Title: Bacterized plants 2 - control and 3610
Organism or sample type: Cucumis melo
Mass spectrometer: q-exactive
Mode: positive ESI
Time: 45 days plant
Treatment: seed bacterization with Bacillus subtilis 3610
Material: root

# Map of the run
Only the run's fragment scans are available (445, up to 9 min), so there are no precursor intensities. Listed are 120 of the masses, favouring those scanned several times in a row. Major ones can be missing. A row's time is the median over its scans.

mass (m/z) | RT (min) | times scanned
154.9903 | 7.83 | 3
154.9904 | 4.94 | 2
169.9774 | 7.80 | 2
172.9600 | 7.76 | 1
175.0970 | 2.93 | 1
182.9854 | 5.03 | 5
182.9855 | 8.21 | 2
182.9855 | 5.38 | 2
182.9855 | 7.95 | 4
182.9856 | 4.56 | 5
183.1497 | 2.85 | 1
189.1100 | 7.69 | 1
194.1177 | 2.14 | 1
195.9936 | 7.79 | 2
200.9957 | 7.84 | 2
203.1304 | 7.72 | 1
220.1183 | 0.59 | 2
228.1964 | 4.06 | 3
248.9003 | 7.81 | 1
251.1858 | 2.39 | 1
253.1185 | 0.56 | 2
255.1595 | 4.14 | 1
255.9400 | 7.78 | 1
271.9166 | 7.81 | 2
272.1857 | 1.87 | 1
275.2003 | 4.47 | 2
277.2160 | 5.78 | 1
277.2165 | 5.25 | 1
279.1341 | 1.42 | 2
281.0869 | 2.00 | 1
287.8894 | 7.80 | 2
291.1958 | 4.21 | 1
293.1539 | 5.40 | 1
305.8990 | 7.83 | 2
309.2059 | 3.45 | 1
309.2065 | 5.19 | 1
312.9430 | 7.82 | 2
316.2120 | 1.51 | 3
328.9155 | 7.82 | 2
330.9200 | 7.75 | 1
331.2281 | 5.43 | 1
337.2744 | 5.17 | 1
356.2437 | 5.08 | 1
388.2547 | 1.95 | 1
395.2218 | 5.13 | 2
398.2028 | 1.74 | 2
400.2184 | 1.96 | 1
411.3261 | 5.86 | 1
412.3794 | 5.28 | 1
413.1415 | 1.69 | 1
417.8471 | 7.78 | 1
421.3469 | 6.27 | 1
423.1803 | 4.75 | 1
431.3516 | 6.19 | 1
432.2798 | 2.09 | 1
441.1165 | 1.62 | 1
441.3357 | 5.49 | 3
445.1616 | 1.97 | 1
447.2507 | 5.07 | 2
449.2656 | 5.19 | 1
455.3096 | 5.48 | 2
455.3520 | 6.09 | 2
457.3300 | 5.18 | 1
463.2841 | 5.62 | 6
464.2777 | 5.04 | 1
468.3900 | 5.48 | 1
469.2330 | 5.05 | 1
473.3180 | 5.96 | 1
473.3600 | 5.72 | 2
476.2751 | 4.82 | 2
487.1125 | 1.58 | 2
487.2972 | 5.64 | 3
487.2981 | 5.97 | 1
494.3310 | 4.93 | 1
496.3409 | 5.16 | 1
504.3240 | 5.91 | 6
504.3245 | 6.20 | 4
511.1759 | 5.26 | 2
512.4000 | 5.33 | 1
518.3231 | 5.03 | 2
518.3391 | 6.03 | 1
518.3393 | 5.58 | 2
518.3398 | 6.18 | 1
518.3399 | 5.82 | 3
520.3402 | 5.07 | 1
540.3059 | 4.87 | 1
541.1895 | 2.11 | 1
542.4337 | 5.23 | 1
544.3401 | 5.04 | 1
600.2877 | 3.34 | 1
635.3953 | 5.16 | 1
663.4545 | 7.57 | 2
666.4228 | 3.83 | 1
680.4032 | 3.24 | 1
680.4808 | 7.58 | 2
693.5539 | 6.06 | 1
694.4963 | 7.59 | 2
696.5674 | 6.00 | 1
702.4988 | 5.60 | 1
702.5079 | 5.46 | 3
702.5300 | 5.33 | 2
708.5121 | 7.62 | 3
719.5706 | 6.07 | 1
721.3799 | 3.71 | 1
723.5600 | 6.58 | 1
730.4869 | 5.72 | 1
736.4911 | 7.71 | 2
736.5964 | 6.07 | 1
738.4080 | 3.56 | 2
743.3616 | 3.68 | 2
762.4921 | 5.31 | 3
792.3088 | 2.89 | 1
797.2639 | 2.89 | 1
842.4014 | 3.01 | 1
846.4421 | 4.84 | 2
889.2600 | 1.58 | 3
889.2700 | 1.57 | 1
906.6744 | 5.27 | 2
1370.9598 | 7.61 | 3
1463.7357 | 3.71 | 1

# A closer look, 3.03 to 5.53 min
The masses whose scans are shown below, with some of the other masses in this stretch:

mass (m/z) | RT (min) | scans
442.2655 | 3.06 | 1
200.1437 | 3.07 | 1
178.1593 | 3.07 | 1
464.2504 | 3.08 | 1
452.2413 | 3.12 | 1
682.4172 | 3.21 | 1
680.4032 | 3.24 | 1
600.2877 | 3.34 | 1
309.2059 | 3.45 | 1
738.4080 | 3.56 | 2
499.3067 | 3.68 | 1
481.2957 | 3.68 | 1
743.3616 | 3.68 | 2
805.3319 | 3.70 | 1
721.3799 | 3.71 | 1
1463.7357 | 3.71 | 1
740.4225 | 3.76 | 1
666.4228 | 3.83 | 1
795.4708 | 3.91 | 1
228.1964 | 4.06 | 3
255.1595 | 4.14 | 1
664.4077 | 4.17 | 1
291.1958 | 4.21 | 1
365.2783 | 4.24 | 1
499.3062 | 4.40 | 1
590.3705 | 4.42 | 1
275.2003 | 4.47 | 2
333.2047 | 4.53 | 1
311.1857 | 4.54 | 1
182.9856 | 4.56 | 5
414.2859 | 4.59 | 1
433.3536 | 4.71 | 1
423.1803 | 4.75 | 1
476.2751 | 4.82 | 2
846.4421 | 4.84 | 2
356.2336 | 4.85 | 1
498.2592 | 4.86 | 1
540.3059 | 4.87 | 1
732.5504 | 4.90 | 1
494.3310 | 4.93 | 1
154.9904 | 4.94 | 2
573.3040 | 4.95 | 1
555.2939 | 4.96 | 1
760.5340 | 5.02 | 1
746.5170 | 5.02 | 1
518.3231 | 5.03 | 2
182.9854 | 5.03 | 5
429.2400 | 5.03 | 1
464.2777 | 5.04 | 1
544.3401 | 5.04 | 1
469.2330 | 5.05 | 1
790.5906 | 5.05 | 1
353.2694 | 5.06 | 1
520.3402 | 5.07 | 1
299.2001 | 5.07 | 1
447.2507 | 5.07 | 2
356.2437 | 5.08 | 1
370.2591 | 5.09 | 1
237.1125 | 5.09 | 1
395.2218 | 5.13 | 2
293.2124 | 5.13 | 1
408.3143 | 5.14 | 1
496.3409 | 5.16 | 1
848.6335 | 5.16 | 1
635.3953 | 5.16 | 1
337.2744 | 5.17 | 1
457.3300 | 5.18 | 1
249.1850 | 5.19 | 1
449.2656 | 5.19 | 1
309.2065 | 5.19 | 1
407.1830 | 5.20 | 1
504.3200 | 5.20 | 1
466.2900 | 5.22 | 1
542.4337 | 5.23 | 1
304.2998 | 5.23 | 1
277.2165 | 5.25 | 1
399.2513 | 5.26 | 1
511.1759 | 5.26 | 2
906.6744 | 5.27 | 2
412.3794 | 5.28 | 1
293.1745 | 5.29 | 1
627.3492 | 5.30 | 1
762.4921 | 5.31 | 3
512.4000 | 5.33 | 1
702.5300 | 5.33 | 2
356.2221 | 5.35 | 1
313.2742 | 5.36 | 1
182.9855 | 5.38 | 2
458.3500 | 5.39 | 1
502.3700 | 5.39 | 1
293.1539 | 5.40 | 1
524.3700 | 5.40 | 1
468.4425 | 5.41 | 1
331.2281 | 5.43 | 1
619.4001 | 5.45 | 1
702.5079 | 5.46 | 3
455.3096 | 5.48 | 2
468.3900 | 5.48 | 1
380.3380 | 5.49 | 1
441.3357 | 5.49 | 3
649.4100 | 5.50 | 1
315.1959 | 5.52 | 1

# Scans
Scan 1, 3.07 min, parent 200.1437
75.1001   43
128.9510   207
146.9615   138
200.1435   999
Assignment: The ion is C14H18N+. A better scan would help confirm this.

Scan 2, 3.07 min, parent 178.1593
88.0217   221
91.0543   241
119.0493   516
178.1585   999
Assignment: Ion formula probably C12H20N+.

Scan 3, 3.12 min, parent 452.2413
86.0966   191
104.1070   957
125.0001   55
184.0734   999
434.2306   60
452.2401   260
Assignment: Ion C20H39NO8P+, likely [M+H]+ of C20H38NO8P; structure open. Class: Glycerophospholipids.
Fragment ions:
- 452.2401 C20H39NO8P+ (precursor)
- 434.2306 C20H37NO7P+ (H2O lost)
- 184.0734 C5H15NO4P+
- 125.0001 C2H6O4P+
- 104.1070 C5H14NO+
- 86.0966 C5H12N+

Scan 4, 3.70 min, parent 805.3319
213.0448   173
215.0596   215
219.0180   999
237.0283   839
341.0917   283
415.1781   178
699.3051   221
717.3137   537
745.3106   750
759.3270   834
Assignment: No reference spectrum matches. No confident formula. Mass differences fit CH2O2 to 759.3270, C2H4O2 to 745.3106.

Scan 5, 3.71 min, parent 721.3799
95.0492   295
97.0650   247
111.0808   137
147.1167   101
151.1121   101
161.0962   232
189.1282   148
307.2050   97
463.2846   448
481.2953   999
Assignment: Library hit: Cucurbitacin B 2-O-beta-D-glucoside; C38H56O13; [M+H]+; CC(=O)OC(C)(C)C=CC(=O)C(C)(O)C1C(O)CC2(C)C3CC=C4C(CC(OC5OC(CO)C(O)C(O)C5O)C(=O)C4(C)C)C3(C)C(=O)CC12C. Isomers are not excluded.
Fragment ions:
- 481.2953 C30H41O5+
- 463.2846 C30H39O4+
- 307.2050 C22H27O+
- 189.1282 C13H17O+
- 161.0962 C11H13O+
- 151.1121 C10H15O+
- 147.1167 C11H15+
- 111.0808 C7H11O+
- 97.0650 C6H9O+
- 95.0492 C6H7O+

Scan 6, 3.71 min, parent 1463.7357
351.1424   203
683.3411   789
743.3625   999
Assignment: Comes out with scan 5, and together they fit one molecule, C38H56O13, as [M+H]+ there and [2M+Na]+ here. So this ion is probably C76H112NaO26+.

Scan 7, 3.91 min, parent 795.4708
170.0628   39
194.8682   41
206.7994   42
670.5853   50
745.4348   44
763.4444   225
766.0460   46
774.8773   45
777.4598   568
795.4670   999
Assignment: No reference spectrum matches. No confident formula. Mass differences fit H2O to 777.4598, CH4O to 763.4444.

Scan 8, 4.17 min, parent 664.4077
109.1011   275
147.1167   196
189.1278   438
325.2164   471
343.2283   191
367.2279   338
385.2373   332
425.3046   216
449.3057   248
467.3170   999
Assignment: Ion C36H58NO10+, likely [M+NH4]+ of C36H54O10; structure open.
Chance of each structure for C36H54O10 [M+NH4]+:
- CC(C)=CC1CC(C)(O)C2C(CC3(C)C4CC=C5C(CC(OC6OC(CO)C(O)C(O)C6O)C(=O)C5(C)C)C4(C)C(=O)CC23C)O1 (in silico), p=12%
- not listed, p=88%
Fragment ions:
- 467.3170 C30H43O4+
- 425.3046 C28H41O3+
- 385.2373 C24H33O4+
- 367.2279 C24H31O3+
- 343.2283 C22H31O3+
- 325.2164 C22H29O2+
- 189.1278 C13H17O+
- 147.1167 C11H15+
- 109.1011 C8H13+

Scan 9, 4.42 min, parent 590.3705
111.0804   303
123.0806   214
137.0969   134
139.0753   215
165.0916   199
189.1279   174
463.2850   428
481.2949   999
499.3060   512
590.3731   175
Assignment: [M+NH4]+ of C33H48O8; best candidate, uncertain: CCC(=O)OC(C)(C)C=CC(=O)C(C)(O)C1C(O)CC2(C)C3CC=C4C(CC(O)C(=O)C4(C)C)C3(C)C(=O)CC12C.
Chance of each structure for C33H48O8 [M+NH4]+:
- CCC(=O)OC(C)(C)C=CC(=O)C(C)(O)C1C(O)CC2(C)C3CC=C4C(CC(O)C(=O)C4(C)C)C3(C)C(=O)CC12C, p=61%
- not listed, p=39%
Fragment ions:
- 590.3731 C33H52NO8+ (precursor)
- 499.3060 C30H43O6+ (C3H9NO2 lost)
- 481.2949 C30H41O5+
- 463.2850 C30H39O4+
- 189.1279 C13H17O+
- 165.0916 C10H13O2+
- 139.0753 C8H11O2+
- 137.0969 C9H13O+
- 123.0806 C8H11O+
- 111.0804 C7H11O+

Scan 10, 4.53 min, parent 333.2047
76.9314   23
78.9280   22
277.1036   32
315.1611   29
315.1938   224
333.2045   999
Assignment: Ion formula probably C18H30NaO4+.
Fragment ions:
- 333.2045 C18H30NaO4+ (precursor)
- 315.1938 C18H28NaO3+ (H2O lost)

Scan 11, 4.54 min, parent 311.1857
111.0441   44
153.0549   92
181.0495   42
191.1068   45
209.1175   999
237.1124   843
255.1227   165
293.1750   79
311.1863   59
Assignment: Ion C17H27O5+, likely [M+H]+ of C17H26O5; structure open.
Fragment ions:
- 311.1863 C17H27O5+ (precursor)
- 293.1750 C17H25O4+ (H2O lost)
- 255.1227 C13H19O5+ (C4H8 lost)
- 237.1124 C13H17O4+ (C4H10O lost)
- 209.1175 C12H17O3+
- 191.1068 C12H15O2+
- 181.0495 C9H9O4+
- 153.0549 C8H9O3+
- 111.0441 C6H7O2+

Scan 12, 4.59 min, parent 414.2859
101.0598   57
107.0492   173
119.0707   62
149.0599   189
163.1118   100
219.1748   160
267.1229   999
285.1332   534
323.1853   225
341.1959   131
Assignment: The ion is C22H40NO6+.
Fragment ions:
- 341.1959 C18H29O6+ (C4H11N lost)
- 285.1332 C14H21O6+
- 219.1748 C15H23O+
- 163.1118 C11H15O+
- 149.0599 C9H9O2+
- 119.0707 C5H11O3+
- 107.0492 C7H7O+
- 101.0598 C5H9O2+

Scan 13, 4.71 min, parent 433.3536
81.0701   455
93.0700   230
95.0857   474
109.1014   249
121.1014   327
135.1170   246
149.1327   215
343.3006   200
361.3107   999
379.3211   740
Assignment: Ion C24H49O6+, likely [M+H]+ of C24H48O6; structure open.
Chance of each structure for C24H48O6 [M+H]+:
- CCCCCCCC(O)C(O)CCC(O)C(O)CCCCCCCCCCC(=O)O (in silico), p=6%
- Tetrasclerol F, CCCCCCCCCC(O)C(O)CCC(O)C(O)CCCCCCCCC(=O)O, p=4%
- not listed, p=90%
Fragment ions:
- 379.3211 C24H43O3+ (3 H2O lost)
- 361.3107 C24H41O2+
- 343.3006 C24H39O+
- 149.1327 C11H17+
- 135.1170 C10H15+
- 121.1014 C9H13+
- 109.1014 C8H13+
- 95.0857 C7H11+
- 93.0700 C7H9+
- 81.0701 C6H9+

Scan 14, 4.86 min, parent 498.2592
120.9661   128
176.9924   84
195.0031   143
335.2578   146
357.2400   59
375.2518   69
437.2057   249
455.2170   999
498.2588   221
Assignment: Tentatively the lipid LPE 18:3 (C23H42NO7P, [M+Na]+).
Fragment ions:
- 498.2588 C23H42NNaO7P+ (precursor)
- 455.2170 C21H37NaO7P+ (C2H5N lost)
- 437.2057 C21H35NaO6P+ (C2H7NO lost)
- 375.2518 C21H36NaO4+
- 357.2400 C21H34NaO3+
- 335.2578 C21H35O3+
- 195.0031 C3H9NaO6P+
- 176.9924 C3H7NaO5P+

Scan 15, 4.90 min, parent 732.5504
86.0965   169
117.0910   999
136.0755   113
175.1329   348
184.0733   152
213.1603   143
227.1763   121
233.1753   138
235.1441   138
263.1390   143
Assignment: [M+NH4]+ of C36H74O13; best candidate, uncertain: PPG (12), CC(O)COC(C)COC(C)COC(C)COC(C)COC(C)COC(C)COC(C)COC(C)COC(C)COC(C)COC(C)CO. A better scan would help confirm this.
Chance of each structure for C36H74O13 [M+NH4]+:
- PPG (12), CC(O)COC(C)COC(C)COC(C)COC(C)COC(C)COC(C)COC(C)COC(C)COC(C)COC(C)COC(C)CO, p=63%
- not listed, p=37%
Fragment ions:
- 233.1753 C12H25O4+
- 175.1329 C9H19O3+
- 117.0910 C6H13O2+

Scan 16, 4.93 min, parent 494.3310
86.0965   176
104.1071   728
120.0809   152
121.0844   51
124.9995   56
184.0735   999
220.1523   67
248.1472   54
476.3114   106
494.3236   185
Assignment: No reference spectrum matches. No confident formula. Small ions: 120.0809 C8H10N+, 104.1071 C5H14NO+, 86.0965 C5H12N+. Possible markers: 120.0809 (phenylalanine immonium), 104.1071 (choline).

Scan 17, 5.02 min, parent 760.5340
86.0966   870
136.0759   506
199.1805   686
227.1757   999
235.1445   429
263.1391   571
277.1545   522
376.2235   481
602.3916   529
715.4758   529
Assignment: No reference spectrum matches. No confident formula. Mass differences fit C2H7N to 715.4758. Small ions: 136.0759 C8H10NO+, 86.0966 C5H12N+. Possible markers: 136.0759 (tyrosine immonium).

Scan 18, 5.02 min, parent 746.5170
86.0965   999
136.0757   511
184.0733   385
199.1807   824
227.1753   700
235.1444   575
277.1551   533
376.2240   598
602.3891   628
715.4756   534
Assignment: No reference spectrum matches. No confident formula. Mass differences fit CH5N to 715.4756. Small ions: 86.0965 C5H12N+.

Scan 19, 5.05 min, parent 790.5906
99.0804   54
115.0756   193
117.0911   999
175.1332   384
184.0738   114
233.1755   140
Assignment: Likely CC(O)COC(C)COC(C)COC(C)COC(C)COC(C)COC(C)COC(C)COC(C)COC(C)COC(C)COC(C)COC(C)CO (C39H80O14, [M+NH4]+).
Chance of each structure for C39H80O14 [M+NH4]+:
- CC(O)COC(C)COC(C)COC(C)COC(C)COC(C)COC(C)COC(C)COC(C)COC(C)COC(C)COC(C)COC(C)CO, p=75%
- not listed, p=25%
Fragment ions:
- 233.1755 C12H25O4+
- 175.1332 C9H19O3+
- 117.0911 C6H13O2+
- 115.0756 C6H11O2+
- 99.0804 C6H11O+

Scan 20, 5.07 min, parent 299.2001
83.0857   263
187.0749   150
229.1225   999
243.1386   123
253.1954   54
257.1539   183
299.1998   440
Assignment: Ion C20H27O2+, likely [M+H]+ of C20H26O2; structure open.
Chance of each structure for C20H26O2 [M+H]+:
- CC(C)=CCCc1c(C)ccc2cc(C(C)C)c(O)c(O)c12, p=21%
- Cc1ccc2cc(C(C)C)c(O)c3c2c1CCCC(C)(C)O3, p=18%
- Cc1c2c(cc3cc(C(C)C)c(O)c(O)c13)C(C)(C)CCC2, p=7%
- CC(C)c1cc2c(c3c1OCO3)C1(C)CCCC(C)(C)C1=C2, p=5%
- CC(C)c1c(O)ccc2c1C(=O)C=C1C(C)(C)CCCC12C, p=4%
- not listed, p=45%
Fragment ions:
- 299.1998 C20H27O2+ (precursor)
- 257.1539 C17H21O2+ (C3H6 lost)
- 253.1954 C19H25+ (CH2O2 lost)
- 243.1386 C16H19O2+ (C4H8 lost)
- 229.1225 C15H17O2+ (C5H10 lost)
- 187.0749 C12H11O2+
- 83.0857 C6H11+

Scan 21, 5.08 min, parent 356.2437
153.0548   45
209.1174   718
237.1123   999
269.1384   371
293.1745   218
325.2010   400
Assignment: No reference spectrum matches. Ranked ion formulas (unconfirmed): C19H34NO5+ 0.53. If C19H34NO5+: fragments: 325.2010 C18H29O5+, 293.1745 C17H25O4+, 269.1384 C14H21O5+, 209.1174 C12H17O3+, 153.0548 C8H9O3+. Mass differences fit CH5N to 325.2010.

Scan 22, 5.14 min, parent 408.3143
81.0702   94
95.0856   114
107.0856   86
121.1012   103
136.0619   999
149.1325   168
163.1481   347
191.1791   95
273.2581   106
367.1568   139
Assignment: Ion C25H38N5+, likely [M+H]+ of C25H37N5; structure open.
Chance of each structure for C25H37N5 [M+H]+:
- C=C1CCC2C(C)(C)CCCC2(C)C1CCC(C)=CCn1cnc2ncnc(N)c21 (in silico), p=7%
- CC(C)=CCCC(C)=CCCC(C)=CCCC(C)=CCn1cnc2ncnc(N)c21, p=5%
- CC(=CCn1cnc2ncnc(N)c21)CCC1(C)C(C)CCC2(C)C(C)=CCCC21 (in silico), p=4%
- CC(=CCn1cnc2ncnc(N)c21)CCC1(C)C2=CCCC(C)(C)C2CCC1C (in silico), p=3%
- not listed, p=81%
Fragment ions:
- 273.2581 C20H33+
- 191.1791 C14H23+
- 163.1481 C12H19+
- 149.1325 C11H17+
- 136.0619 C5H6N5+
- 121.1012 C9H13+
- 107.0856 C8H11+
- 95.0856 C7H11+
- 81.0702 C6H9+

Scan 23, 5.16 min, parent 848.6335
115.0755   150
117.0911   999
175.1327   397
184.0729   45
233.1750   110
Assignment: Likely CC(O)COC(C)COC(C)COC(C)COC(C)COC(C)COC(C)COC(C)COC(C)COC(C)COC(C)COC(C)COC(C)COC(C)CO (C42H86O15, [M+NH4]+). Class: Organooxygen compounds.
Chance of each structure for C42H86O15 [M+NH4]+:
- CC(O)COC(C)COC(C)COC(C)COC(C)COC(C)COC(C)COC(C)COC(C)COC(C)COC(C)COC(C)COC(C)COC(C)CO, p=77%
- not listed, p=23%
Fragment ions:
- 233.1750 C12H25O4+
- 175.1327 C9H19O3+
- 117.0911 C6H13O2+
- 115.0755 C6H11O2+

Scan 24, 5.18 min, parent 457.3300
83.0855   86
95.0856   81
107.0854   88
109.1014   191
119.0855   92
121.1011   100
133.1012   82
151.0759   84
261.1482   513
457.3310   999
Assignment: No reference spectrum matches. No confident formula. Small ions: 133.1012 C10H13+, 121.1011 C9H13+, 119.0855 C9H11+, 109.1014 C8H13+, 107.0854 C8H11+, 95.0856 C7H11+, 83.0855 C6H11+.

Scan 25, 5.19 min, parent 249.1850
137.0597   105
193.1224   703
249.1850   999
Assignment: Likely 3',5'-Bis(tert-butyl)-4'-hydroxyacetophenone, CC(=O)c1cc(C(C)(C)C)c(O)c(C(C)(C)C)c1 (C16H24O2, [M+H]+).
Chance of each structure for C16H24O2 [M+H]+:
- 3',5'-Bis(tert-butyl)-4'-hydroxyacetophenone, CC(=O)c1cc(C(C)(C)C)c(O)c(C(C)(C)C)c1, p=86%
- 1-(3,5-dibutyl-4-hydroxyphenyl)ethanone, CCCCc1cc(C(C)=O)cc(CCCC)c1O, p=4%
- not listed, p=10%
Fragment ions:
- 249.1850 C16H25O2+ (precursor)
- 193.1224 C12H17O2+ (piece *c1cc(C(C)=O)cc(C(C)(C)C)c1O)
- 137.0597 C8H9O2+

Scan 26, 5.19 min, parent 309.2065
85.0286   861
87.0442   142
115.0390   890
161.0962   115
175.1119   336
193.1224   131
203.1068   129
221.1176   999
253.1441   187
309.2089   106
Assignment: Ion C18H29O4+, likely [M+H]+ of C18H28O4; structure open.
Fragment ions:
- 309.2089 C18H29O4+ (precursor)
- 253.1441 C14H21O4+ (C4H8 lost)
- 221.1176 C13H17O3+ (C5H12O lost)
- 193.1224 C12H17O2+
- 175.1119 C12H15O+
- 161.0962 C11H13O+
- 115.0390 C5H7O3+
- 87.0442 C4H7O2+
- 85.0286 C4H5O2+

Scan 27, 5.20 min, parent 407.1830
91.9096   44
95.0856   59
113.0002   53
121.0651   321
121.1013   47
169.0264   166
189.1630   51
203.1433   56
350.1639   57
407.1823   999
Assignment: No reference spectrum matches. Ranked ion formulas (unconfirmed): C23H28NaO5+ 0.14. Small ions: 121.1013 C9H13+, 121.0651 C8H9O+, 95.0856 C7H11+.

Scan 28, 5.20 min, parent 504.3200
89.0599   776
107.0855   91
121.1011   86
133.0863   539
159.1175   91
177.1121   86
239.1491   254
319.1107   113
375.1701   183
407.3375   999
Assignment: [M+NH4]+ of C22H46O9S; probably C12-alkyl-5-ethoxy-sulfate, CCCCCCCCCCCCOCCOCCOCCOCCOCCOS(=O)(=O)O or a near isomer. Class: Organic sulfuric acids and derivatives.
Fragment ions:
- 407.3375 C22H47O6+ (H3NO3S lost)
- 375.1701 C14H31O9S+
- 239.1491 C10H23O6+
- 177.1121 C8H17O4+
- 159.1175 C12H15+
- 133.0863 C6H13O3+
- 121.1011 C9H13+
- 107.0855 C8H11+
- 89.0599 C4H9O2+

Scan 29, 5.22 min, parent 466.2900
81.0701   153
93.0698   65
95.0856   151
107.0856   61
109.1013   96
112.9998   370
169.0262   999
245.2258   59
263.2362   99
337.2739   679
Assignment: Tentatively CCCCCC=CCC=CCCCCCCCC(=O)OCC(O)COP(=O)(O)OC or a related isomer (C22H41O7P, [M+NH4]+).
Fragment ions:
- 337.2739 C21H37O3+
- 263.2362 C18H31O+
- 245.2258 C18H29+
- 169.0262 C4H10O5P+
- 112.9998 CH6O4P+
- 109.1013 C8H13+
- 107.0856 C8H11+
- 95.0856 C7H11+
- 93.0698 C7H9+
- 81.0701 C6H9+

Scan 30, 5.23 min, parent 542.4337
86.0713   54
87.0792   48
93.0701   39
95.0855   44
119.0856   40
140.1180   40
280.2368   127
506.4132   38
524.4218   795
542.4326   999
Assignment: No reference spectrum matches. Ranked ion formulas (unconfirmed): C33H56N3O3+ 0.18. Mass differences fit H2O to 524.4218. Small ions: 140.1180 C7H14N3+, 119.0856 C9H11+, 95.0855 C7H11+, 86.0713 C3H8N3+.

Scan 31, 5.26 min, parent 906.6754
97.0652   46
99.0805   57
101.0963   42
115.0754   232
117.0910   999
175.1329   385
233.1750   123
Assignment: Likely CC(O)COC(C)COC(C)COC(C)COC(C)COC(C)COC(C)COC(C)COC(C)COC(C)COC(C)COC(C)COC(C)COC(C)COC(C)CO (C45H92O16, [M+NH4]+).
Chance of each structure for C45H92O16 [M+NH4]+:
- CC(O)COC(C)COC(C)COC(C)COC(C)COC(C)COC(C)COC(C)COC(C)COC(C)COC(C)COC(C)COC(C)COC(C)COC(C)CO, p=76%
- not listed, p=24%
Fragment ions:
- 233.1750 C12H25O4+
- 175.1329 C9H19O3+
- 117.0910 C6H13O2+
- 115.0754 C6H11O2+
- 101.0963 C6H13O+
- 99.0805 C6H11O+
- 97.0652 C6H9O+

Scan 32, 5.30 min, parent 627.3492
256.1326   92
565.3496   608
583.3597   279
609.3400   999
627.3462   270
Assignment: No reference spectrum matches. Ranked ion formulas (unconfirmed): C31H51N2O11+ 0.73. If right, neutral C31H50N2O11, [M+H]+. If C31H51N2O11+: assigned ions: 609.3400 C31H49N2O10+, 583.3597 C30H51N2O9+, 565.3496 C30H49N2O8+, 256.1326 C16H18NO2+. Mass differences fit H2O to 609.3400, CO2 to 583.3597.

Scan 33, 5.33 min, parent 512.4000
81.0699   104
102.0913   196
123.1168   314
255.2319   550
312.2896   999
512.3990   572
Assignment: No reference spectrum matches. No confident formula. Small ions: 123.1168 C9H15+, 81.0699 C6H9+.

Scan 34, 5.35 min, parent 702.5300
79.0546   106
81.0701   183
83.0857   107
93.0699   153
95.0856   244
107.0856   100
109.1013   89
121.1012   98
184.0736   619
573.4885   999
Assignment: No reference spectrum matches. No confident formula. Mass differences fit C5H7NO3 to 573.4885. Small ions: 121.1012 C9H13+, 109.1013 C8H13+, 107.0856 C8H11+, 95.0856 C7H11+, 93.0699 C7H9+, 83.0857 C6H11+, 81.0701 C6H9+, 79.0546 C6H7+.

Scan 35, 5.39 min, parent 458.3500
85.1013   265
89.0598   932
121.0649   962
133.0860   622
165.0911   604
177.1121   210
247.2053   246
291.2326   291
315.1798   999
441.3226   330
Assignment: Ion C25H48NO6+, likely [M+NH4]+ of C25H44O6; structure open.
Chance of each structure for C25H44O6 [M+NH4]+:
- CCCCCCC(C)(C)c1ccc(OCCOCCOCCOCCOCCO)cc1, p=28%
- CCCCCCCCCc1ccc(OCCOCCOCCOCCOCCO)cc1, p=14%
- not listed, p=58%
Fragment ions:
- 441.3226 C25H45O6+ (NH3 lost)
- 315.1798 C16H27O6+
- 247.2053 C17H27O+
- 165.0911 C10H13O2+
- 121.0649 C8H9O+
- 85.1013 C6H13+

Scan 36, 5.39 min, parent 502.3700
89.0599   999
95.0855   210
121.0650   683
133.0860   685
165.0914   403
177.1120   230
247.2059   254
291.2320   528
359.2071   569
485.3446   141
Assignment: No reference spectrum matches. No confident formula. Mass differences fit NH3 to 485.3446. Small ions: 133.0860 C6H13O3+, 121.0650 C8H9O+, 95.0855 C7H11+, 89.0599 C4H9O2+. Possible markers: 133.0860 (polyethylene glycol unit), 89.0599 (polyethylene glycol unit).

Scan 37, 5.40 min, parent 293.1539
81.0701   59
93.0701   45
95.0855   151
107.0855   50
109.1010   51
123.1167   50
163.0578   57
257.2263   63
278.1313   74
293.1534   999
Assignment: Ion formula probably C20H21O2+. This ion alone may not settle the call.
Fragment ions:
- 293.1534 C20H21O2+ (precursor)
- 278.1313 C19H18O2+•
- 123.1167 C9H15+
- 109.1010 C8H13+
- 107.0855 C8H11+
- 95.0855 C7H11+
- 93.0701 C7H9+
- 81.0701 C6H9+

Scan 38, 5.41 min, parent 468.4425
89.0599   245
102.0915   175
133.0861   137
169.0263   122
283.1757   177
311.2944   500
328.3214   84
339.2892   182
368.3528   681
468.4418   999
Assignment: Tentatively CCCCCCCCCCCCCCCCCC(=O)OCCN1C(C)(C)CC(O)CC1(C)C or a related isomer (C29H57NO3, [M+H]+).
Fragment ions:
- 468.4418 C29H58NO3+ (precursor)
- 368.3528 C23H46NO2+
- 339.2892 C21H39O3+
- 328.3214 C20H42NO2+
- 311.2944 C20H39O2+
- 102.0915 C5H12NO+

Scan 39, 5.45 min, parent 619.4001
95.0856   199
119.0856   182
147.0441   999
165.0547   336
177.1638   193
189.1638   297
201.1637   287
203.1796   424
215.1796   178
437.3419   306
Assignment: Tentatively 3-O-cis-Coumaroylmaslinic acid, CC1(C)CCC2(C(=O)O)CCC3(C)C(=CCC4C5(C)CC(O)C(OC(=O)C=Cc6ccc(O)cc6)C(C)(C)C5CCC43C)C2C1 or a related isomer (C39H54O6, [M+H]+).
Chance of each structure for C39H54O6 [M+H]+:
- 3-O-cis-Coumaroylmaslinic acid, CC1(C)CCC2(C(=O)O)CCC3(C)C(=CCC4C5(C)CC(O)C(OC(=O)C=Cc6ccc(O)cc6)C(C)(C)C5CCC43C)C2C1, p=17%
- CC1CCC2(C(=O)O)CCC3(C)C(=CCC4C5(C)CC(O)C(OC(=O)C=Cc6ccc(O)cc6)C(C)(C)C5CCC43C)C2C1C, p=9%
- not listed, p=74%
Fragment ions:
- 437.3419 C30H45O2+
- 215.1796 C16H23+
- 203.1796 C15H23+
- 201.1637 C15H21+
- 189.1638 C14H21+
- 177.1638 C13H21+
- 165.0547 C9H9O3+
- 147.0441 C9H7O2+
- 119.0856 C9H11+
- 95.0856 C7H11+

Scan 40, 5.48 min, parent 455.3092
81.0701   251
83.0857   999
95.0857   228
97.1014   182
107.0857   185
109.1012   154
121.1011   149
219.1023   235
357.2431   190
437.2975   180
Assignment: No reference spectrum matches. No confident formula. Mass differences fit H2O to 437.2975. Small ions: 121.1011 C9H13+, 109.1012 C8H13+, 107.0857 C8H11+, 97.1014 C7H13+, 95.0857 C7H11+, 83.0857 C6H11+, 81.0701 C6H9+.

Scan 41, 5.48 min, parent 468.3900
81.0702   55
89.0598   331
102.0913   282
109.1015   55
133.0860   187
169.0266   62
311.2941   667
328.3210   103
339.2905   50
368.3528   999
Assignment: The ion is C24H54NO7+. A better scan would help confirm this.
Fragment ions:
- 368.3528 C23H46NO2+
- 339.2905 C21H39O3+
- 109.1015 C8H13+
- 81.0702 C6H9+

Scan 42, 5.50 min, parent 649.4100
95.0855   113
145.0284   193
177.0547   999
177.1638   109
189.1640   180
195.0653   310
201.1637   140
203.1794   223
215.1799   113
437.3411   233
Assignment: Tentatively Eucalyptolic acid, COc1cc(C=CC(=O)OC2C(O)CC3(C)C(CCC4(C)C3CC=C3C5CC(C)(C)CCC5(C(=O)O)CCC34C)C2(C)C)ccc1O or a related isomer (C40H56O7, [M+H]+).
Fragment ions:
- 437.3411 C30H45O2+
- 215.1799 C16H23+
- 203.1794 C15H23+
- 201.1637 C15H21+
- 195.0653 C10H11O4+
- 189.1640 C14H21+
- 177.1638 C13H21+
- 177.0547 C10H9O3+
- 145.0284 C9H5O2+
- 95.0855 C7H11+

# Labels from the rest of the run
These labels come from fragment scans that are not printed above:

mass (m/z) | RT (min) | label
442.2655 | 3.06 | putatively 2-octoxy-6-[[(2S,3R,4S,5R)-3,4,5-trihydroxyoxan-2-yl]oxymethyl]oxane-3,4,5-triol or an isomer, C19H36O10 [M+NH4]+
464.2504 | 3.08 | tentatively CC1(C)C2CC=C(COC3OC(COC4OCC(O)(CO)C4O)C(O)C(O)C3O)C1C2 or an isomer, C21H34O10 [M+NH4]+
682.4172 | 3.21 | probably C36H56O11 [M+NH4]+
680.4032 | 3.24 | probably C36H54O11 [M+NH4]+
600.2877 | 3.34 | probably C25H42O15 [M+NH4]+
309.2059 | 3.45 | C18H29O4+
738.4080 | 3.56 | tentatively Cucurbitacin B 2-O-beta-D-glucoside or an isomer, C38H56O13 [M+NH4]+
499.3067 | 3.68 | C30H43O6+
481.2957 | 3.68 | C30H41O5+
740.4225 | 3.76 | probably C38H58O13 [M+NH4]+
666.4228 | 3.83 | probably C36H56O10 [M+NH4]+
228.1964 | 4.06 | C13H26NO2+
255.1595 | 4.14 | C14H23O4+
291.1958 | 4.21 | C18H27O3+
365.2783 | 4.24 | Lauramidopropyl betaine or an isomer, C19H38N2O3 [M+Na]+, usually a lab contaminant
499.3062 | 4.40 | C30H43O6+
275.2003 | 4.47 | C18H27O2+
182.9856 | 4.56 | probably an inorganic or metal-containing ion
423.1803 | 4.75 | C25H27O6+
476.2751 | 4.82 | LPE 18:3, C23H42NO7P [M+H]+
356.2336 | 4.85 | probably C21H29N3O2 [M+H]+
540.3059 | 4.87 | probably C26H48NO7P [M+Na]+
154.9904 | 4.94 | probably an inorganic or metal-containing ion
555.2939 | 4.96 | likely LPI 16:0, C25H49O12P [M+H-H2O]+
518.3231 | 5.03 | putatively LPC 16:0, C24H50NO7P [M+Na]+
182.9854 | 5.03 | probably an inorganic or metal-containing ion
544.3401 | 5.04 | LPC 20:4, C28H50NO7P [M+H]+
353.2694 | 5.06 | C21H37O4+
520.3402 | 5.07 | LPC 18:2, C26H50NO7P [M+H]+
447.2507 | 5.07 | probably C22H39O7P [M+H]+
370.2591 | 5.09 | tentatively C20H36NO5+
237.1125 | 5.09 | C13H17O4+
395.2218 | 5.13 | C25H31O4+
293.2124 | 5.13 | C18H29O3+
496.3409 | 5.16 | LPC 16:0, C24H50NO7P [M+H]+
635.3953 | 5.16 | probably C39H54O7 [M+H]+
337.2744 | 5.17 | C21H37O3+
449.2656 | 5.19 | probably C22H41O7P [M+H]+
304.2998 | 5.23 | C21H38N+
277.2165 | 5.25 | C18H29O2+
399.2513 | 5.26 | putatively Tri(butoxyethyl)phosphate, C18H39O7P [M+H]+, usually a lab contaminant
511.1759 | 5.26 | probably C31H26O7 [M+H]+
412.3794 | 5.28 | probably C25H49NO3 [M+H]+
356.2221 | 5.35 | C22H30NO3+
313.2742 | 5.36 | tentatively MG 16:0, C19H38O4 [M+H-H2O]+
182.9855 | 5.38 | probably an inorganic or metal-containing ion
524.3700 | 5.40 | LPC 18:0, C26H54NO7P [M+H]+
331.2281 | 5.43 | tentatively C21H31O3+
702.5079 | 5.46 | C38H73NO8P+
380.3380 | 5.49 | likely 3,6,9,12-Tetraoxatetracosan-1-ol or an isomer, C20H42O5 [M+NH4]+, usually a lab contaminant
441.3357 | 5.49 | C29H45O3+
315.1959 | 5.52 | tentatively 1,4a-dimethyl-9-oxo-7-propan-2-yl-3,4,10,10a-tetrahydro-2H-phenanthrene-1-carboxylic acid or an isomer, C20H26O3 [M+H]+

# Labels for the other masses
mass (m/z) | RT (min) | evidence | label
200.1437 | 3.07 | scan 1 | probably C14H18N+
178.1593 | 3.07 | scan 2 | tentatively C12H20N+
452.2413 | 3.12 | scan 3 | probably C20H38NO8P [M+H]+
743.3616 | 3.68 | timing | probably [M+Na]+ of the molecule that gives 721.3799 (putatively Cucurbitacin B 2-O-beta-D-glucoside or an isomer)
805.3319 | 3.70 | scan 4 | unknown
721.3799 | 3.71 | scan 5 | putatively Cucurbitacin B 2-O-beta-D-glucoside or an isomer, C38H56O13 [M+H]+
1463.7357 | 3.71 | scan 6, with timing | probably [2M+Na]+ of the molecule that gives 721.3799 (putatively Cucurbitacin B 2-O-beta-D-glucoside or an isomer)
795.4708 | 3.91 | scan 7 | unknown
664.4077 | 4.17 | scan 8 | probably C36H54O10 [M+NH4]+
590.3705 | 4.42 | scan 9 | tentatively CCC(=O)OC(C)(C)C=CC(=O)C(C)(O)C1C(O)CC2(C)C3CC=C4C(CC(O)C(=O)C4(C)C)C3(C)C(=O)CC12C, C33H48O8 [M+NH4]+
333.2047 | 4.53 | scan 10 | tentatively C18H30NaO4+
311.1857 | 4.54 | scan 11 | probably C17H26O5 [M+H]+
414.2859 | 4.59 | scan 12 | C22H40NO6+
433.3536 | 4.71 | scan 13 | probably C24H48O6 [M+H]+
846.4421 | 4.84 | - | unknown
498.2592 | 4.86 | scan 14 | tentatively LPE 18:3, C23H42NO7P [M+Na]+
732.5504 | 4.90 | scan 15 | tentatively PPG (12), C36H74O13 [M+NH4]+, usually a lab contaminant
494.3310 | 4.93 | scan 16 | unknown
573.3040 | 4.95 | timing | probably [M+H]+ of the molecule that gives 555.2939 (likely LPI 16:0)
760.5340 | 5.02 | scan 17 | unknown
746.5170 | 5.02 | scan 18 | unknown
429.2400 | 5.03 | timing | probably [M+H-H2O]+ of the molecule that gives 447.2507 (C22H39O7P)
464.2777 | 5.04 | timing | probably [M+NH4]+ of the molecule that gives 447.2507 (C22H39O7P)
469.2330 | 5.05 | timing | probably [M+Na]+ of the molecule that gives 447.2507 (C22H39O7P)
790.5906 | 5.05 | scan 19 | likely CC(O)COC(C)COC(C)COC(C)COC(C)COC(C)COC(C)COC(C)COC(C)COC(C)COC(C)COC(C)COC(C)CO, C39H80O14 [M+NH4]+, usually a lab contaminant
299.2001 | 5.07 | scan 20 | probably C20H26O2 [M+H]+
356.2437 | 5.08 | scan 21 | unknown
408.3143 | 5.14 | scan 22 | probably C25H37N5 [M+H]+
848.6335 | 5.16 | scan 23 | likely CC(O)COC(C)COC(C)COC(C)COC(C)COC(C)COC(C)COC(C)COC(C)COC(C)COC(C)COC(C)COC(C)COC(C)CO, C42H86O15 [M+NH4]+, usually a lab contaminant
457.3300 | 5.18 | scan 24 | unknown
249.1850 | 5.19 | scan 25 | likely 3',5'-Bis(tert-butyl)-4'-hydroxyacetophenone, C16H24O2 [M+H]+, usually a lab contaminant
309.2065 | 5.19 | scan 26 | probably C18H28O4 [M+H]+
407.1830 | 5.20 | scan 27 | unknown
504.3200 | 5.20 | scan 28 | likely C12-alkyl-5-ethoxy-sulfate or an isomer, C22H46O9S [M+NH4]+, usually a lab contaminant
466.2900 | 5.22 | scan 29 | tentatively CCCCCC=CCC=CCCCCCCCC(=O)OCC(O)COP(=O)(O)OC or an isomer, C22H41O7P [M+NH4]+
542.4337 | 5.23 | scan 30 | unknown
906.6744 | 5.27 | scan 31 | likely CC(O)COC(C)COC(C)COC(C)COC(C)COC(C)COC(C)COC(C)COC(C)COC(C)COC(C)COC(C)COC(C)COC(C)COC(C)CO, C45H92O16 [M+NH4]+, usually a lab contaminant
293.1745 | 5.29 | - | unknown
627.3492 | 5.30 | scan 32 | unknown
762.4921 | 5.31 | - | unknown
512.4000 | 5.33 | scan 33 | unknown
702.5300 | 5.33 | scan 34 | unknown
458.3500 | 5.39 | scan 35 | probably C25H44O6 [M+NH4]+
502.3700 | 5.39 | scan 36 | unknown
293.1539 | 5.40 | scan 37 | tentatively C20H21O2+
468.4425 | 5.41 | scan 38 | tentatively CCCCCCCCCCCCCCCCCC(=O)OCCN1C(C)(C)CC(O)CC1(C)C or an isomer, C29H57NO3 [M+H]+, usually a lab contaminant
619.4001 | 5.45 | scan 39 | tentatively 3-O-cis-Coumaroylmaslinic acid or an isomer, C39H54O6 [M+H]+
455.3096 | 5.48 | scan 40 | unknown
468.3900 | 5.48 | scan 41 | probably C24H54NO7+
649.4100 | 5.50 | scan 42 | tentatively Eucalyptolic acid or an isomer, C40H56O7 [M+H]+

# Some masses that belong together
- At 3.71 min, 3 masses probably come from one molecule, putatively Cucurbitacin B 2-O-beta-D-glucoside or an isomer (C38H56O13): 721.3799 [M+H]+, 743.3616 [M+Na]+ and 1463.7357 [2M+Na]+.
- At 4.96 min, 2 masses probably come from one molecule, likely LPI 16:0 (C25H49O12P): 555.2939 [M+H-H2O]+ and 573.3040 [M+H]+.
- At 5.07 min, 4 masses probably come from one molecule, C22H39O7P: 447.2507 [M+H]+, 469.2330 [M+Na]+, 464.2777 [M+NH4]+ and 429.2400 [M+H-H2O]+.